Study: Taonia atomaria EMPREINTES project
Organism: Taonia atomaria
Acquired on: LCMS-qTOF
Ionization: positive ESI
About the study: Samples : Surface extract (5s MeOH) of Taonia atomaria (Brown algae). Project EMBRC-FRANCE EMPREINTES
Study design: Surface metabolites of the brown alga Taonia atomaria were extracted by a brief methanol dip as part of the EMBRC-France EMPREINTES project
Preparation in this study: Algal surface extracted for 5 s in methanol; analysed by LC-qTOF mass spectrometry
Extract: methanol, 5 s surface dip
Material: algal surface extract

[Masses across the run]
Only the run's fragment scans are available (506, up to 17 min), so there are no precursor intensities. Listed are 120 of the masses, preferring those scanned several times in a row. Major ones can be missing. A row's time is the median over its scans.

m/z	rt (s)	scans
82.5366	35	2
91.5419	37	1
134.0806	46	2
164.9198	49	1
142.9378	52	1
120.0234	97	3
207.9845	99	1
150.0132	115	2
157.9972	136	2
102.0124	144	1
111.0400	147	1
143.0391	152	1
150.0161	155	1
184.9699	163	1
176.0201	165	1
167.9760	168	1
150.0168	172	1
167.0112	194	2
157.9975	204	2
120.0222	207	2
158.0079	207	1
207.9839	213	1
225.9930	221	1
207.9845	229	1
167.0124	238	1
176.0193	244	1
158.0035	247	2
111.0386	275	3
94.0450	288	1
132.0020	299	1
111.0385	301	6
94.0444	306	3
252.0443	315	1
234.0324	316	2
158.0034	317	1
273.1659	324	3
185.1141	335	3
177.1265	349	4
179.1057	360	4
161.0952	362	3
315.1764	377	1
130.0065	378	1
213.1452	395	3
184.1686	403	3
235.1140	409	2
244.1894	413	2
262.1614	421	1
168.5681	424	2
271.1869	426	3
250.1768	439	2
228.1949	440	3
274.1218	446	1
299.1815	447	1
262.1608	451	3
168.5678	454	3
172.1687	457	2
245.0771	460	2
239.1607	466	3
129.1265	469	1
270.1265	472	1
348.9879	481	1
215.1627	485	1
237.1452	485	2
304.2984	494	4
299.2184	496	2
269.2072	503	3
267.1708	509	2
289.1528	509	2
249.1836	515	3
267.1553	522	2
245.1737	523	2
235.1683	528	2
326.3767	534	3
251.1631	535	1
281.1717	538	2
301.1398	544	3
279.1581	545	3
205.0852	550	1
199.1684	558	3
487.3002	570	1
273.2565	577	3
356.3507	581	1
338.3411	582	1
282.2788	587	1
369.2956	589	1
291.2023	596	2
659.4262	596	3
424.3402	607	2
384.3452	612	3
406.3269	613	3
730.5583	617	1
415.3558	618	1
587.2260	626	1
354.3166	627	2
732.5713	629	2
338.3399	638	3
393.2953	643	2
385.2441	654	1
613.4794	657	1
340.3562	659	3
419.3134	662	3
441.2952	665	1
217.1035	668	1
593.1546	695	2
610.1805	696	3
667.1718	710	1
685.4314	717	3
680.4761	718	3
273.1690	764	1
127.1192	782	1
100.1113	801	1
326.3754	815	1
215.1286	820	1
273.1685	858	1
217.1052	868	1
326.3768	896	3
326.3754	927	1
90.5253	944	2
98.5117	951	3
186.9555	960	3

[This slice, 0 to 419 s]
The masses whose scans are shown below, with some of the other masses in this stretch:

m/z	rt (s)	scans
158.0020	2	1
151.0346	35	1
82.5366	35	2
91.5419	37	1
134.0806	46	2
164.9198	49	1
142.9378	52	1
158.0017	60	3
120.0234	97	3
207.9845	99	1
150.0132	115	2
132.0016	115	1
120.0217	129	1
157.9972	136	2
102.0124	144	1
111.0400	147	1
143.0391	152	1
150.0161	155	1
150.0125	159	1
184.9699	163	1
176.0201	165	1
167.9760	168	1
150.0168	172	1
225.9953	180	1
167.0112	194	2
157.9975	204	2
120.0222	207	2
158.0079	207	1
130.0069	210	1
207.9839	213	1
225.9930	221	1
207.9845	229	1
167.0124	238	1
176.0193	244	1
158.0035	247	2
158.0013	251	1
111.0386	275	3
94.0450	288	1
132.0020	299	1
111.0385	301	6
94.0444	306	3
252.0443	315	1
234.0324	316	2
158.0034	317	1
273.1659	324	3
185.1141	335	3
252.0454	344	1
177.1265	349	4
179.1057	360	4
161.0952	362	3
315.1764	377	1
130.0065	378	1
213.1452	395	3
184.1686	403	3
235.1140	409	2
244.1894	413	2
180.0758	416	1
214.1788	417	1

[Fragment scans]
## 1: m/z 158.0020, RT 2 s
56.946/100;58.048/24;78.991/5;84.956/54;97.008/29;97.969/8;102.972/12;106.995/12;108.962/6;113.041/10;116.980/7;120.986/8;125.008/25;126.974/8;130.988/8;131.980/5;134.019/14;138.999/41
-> Probably not a sample metabolite as such: calcium adduct ion, CaC6H7ONa+. This scan alone may not settle the call. Confidence 0.56.

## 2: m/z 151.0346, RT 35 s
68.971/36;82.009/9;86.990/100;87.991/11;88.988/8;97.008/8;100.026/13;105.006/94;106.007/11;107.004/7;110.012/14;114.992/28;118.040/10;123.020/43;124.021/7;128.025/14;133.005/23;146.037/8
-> Probably not a sample metabolite as such: magnesium adduct ion, MgC5H7N2O2+. This scan alone may not settle the call. Confidence 0.72.

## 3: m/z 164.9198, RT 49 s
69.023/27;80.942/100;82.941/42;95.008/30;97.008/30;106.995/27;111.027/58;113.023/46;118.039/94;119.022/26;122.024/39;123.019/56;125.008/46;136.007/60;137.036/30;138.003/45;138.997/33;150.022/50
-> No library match. Formula: undetermined.

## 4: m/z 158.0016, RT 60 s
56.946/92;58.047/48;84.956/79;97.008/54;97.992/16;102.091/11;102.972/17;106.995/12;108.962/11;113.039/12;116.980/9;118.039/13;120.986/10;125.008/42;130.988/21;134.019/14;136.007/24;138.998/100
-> Probably not a sample metabolite as such: calcium adduct ion, CaC6H7ONa+. This scan alone may not settle the call. Confidence 0.60.

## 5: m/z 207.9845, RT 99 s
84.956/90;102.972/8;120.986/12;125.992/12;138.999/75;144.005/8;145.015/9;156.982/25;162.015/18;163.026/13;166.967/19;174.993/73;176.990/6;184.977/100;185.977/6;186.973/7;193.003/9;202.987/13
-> Likely inorganic or metal-containing ion. This scan alone may not settle the call. Confidence 0.55.

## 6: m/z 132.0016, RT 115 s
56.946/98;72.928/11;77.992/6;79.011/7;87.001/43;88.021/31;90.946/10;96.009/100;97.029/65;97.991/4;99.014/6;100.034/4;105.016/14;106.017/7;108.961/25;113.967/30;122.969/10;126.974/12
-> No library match. Formula: undetermined. Precursor loses C3H9N to 72.928.

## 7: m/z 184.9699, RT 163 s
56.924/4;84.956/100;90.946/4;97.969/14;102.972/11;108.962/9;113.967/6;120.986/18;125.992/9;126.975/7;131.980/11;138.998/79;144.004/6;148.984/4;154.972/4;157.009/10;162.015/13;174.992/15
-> Likely inorganic or metal-containing ion. Confidence 0.80.

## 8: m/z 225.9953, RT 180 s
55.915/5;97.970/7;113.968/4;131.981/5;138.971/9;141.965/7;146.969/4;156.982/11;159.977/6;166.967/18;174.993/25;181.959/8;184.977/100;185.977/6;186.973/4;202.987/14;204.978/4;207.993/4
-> Likely inorganic or metal-containing ion. Confidence 0.80.

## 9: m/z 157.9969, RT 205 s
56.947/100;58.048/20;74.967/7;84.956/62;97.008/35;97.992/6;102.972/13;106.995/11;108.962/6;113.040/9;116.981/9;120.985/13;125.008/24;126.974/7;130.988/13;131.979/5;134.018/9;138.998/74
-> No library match. Formula: undetermined. Precursor loses HCN to 130.988.

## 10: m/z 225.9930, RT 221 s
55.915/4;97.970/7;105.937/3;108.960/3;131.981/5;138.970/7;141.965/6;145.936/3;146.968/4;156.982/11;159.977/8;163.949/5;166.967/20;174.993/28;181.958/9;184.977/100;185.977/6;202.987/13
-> Likely inorganic or metal-containing ion. Confidence 0.80.

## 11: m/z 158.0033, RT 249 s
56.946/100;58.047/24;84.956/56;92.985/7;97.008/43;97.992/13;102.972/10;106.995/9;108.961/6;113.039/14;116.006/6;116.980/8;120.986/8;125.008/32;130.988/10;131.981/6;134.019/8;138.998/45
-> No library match. Formula: undetermined.

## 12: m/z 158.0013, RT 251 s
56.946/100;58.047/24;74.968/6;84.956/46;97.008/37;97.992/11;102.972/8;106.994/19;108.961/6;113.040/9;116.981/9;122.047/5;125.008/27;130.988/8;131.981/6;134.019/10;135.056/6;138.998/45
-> Probably not a sample metabolite as such: calcium adduct ion, CaC6H7ONa+. This scan alone may not settle the call. Confidence 0.78.

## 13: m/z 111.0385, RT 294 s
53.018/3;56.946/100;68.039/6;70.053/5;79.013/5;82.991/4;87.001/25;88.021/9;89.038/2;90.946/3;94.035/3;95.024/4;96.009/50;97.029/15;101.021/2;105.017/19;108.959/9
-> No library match. Formula: undetermined.

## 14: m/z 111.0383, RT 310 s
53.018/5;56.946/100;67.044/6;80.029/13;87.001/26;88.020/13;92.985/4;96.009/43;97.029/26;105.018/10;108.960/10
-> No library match. Formula: undetermined.

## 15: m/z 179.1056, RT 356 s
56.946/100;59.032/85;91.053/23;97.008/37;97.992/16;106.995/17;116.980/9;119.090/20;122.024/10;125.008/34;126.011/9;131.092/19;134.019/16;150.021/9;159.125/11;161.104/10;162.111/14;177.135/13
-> Tentative composition C11H15O2+. Some main peaks are unassigned, so the spectrum may be mixed.

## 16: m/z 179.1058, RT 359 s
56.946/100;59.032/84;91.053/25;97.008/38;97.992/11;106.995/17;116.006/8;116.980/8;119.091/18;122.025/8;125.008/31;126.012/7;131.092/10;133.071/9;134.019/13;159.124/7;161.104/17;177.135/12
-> Tentative composition C11H15O2+. Some main peaks are unassigned, so the spectrum may be mixed.

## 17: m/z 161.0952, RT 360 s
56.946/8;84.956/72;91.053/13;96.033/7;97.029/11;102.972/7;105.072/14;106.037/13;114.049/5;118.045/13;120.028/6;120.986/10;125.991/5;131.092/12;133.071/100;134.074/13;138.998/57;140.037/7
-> Tentative composition C11H13O+. This scan alone may not settle the call. Some main peaks are unassigned, so the spectrum may be mixed.

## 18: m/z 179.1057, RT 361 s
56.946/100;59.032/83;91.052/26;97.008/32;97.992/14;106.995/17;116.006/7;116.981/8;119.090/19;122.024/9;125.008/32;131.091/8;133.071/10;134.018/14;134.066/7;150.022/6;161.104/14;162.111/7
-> Tentative composition C11H15O2+. Some main peaks are unassigned, so the spectrum may be mixed.

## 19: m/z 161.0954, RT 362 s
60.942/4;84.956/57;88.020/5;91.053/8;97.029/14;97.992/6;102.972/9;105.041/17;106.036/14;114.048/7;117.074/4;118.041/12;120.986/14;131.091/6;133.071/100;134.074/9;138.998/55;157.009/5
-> Tentative composition C11H13O+. This scan alone may not settle the call. Some main peaks are unassigned, so the spectrum may be mixed.

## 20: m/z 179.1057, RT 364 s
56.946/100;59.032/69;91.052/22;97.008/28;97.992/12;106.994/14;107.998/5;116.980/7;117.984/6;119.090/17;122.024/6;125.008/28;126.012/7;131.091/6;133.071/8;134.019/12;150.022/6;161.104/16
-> Tentative composition C11H15O2+. Some main peaks are unassigned, so the spectrum may be mixed.

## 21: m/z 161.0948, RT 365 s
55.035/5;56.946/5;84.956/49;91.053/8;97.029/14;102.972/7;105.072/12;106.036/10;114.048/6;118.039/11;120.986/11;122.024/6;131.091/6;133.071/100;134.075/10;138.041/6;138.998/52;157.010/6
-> Tentative composition C11H13O+. This scan alone may not settle the call. Some main peaks are unassigned, so the spectrum may be mixed.

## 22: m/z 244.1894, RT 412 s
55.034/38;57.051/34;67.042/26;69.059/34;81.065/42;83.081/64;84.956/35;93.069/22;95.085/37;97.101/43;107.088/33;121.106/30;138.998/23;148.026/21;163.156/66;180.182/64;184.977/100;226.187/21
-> Ion C13H26NO3+, likely [M+H]+ of C13H25NO3; structure open. Some main peaks are unassigned, so the spectrum may be mixed.

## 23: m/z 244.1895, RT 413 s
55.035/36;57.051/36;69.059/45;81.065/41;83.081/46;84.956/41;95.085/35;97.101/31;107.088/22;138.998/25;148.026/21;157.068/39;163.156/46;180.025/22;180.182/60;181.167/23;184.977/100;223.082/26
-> Ion C13H26NO3+, likely [M+H]+ of C13H25NO3; structure open. Some main peaks are unassigned, so the spectrum may be mixed.

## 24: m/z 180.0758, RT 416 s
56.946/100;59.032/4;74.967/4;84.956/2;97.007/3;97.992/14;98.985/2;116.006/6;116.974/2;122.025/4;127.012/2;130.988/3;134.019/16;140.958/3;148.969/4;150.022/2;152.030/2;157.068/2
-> Tentative composition C8H10N3O2+. Some main peaks are unassigned, so the spectrum may be mixed.

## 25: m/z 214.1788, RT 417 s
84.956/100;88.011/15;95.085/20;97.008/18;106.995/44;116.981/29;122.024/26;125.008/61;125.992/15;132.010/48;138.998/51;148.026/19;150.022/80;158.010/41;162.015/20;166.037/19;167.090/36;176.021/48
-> Tentative composition C12H24NO2+. Some main peaks are unassigned, so the spectrum may be mixed.

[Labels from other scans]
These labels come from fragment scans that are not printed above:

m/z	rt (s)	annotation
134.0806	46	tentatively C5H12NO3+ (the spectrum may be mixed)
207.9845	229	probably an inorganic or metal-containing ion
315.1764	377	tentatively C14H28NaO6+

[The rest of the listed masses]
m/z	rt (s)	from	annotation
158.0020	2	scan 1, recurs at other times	probably a calcium adduct ion (perhaps background, or a peak's tail)
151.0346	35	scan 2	probably a magnesium adduct ion
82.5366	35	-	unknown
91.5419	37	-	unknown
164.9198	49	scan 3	unknown
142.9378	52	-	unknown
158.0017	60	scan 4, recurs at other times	probably a calcium adduct ion (perhaps background, or a peak's tail)
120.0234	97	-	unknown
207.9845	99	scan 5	probably an inorganic or metal-containing ion
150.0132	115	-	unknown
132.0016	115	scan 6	unknown
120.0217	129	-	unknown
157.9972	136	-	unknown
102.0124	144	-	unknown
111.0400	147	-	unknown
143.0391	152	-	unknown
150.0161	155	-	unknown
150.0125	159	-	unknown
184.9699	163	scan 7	probably an inorganic or metal-containing ion
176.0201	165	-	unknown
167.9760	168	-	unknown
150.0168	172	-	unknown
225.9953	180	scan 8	probably an inorganic or metal-containing ion
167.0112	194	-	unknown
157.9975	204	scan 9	unknown
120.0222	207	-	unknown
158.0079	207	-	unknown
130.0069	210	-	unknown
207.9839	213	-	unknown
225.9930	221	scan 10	probably an inorganic or metal-containing ion
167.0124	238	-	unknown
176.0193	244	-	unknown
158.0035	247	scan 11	unknown
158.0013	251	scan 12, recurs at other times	probably a calcium adduct ion (perhaps background, or a peak's tail)
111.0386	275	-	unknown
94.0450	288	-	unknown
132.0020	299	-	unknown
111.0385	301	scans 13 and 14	unknown
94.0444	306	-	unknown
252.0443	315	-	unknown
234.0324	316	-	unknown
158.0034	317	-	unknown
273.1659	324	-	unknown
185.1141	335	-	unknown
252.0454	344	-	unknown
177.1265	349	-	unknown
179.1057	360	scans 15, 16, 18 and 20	tentatively C11H15O2+ (the spectrum may be mixed)
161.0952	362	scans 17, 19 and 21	tentatively C11H13O+ (the spectrum may be mixed)
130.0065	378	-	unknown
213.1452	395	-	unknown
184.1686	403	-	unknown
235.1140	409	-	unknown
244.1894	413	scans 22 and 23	probably C13H25NO3 [M+H]+ (the spectrum may be mixed)
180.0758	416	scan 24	tentatively C8H10N3O2+ (the spectrum may be mixed)
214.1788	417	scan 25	tentatively C12H24NO2+ (the spectrum may be mixed)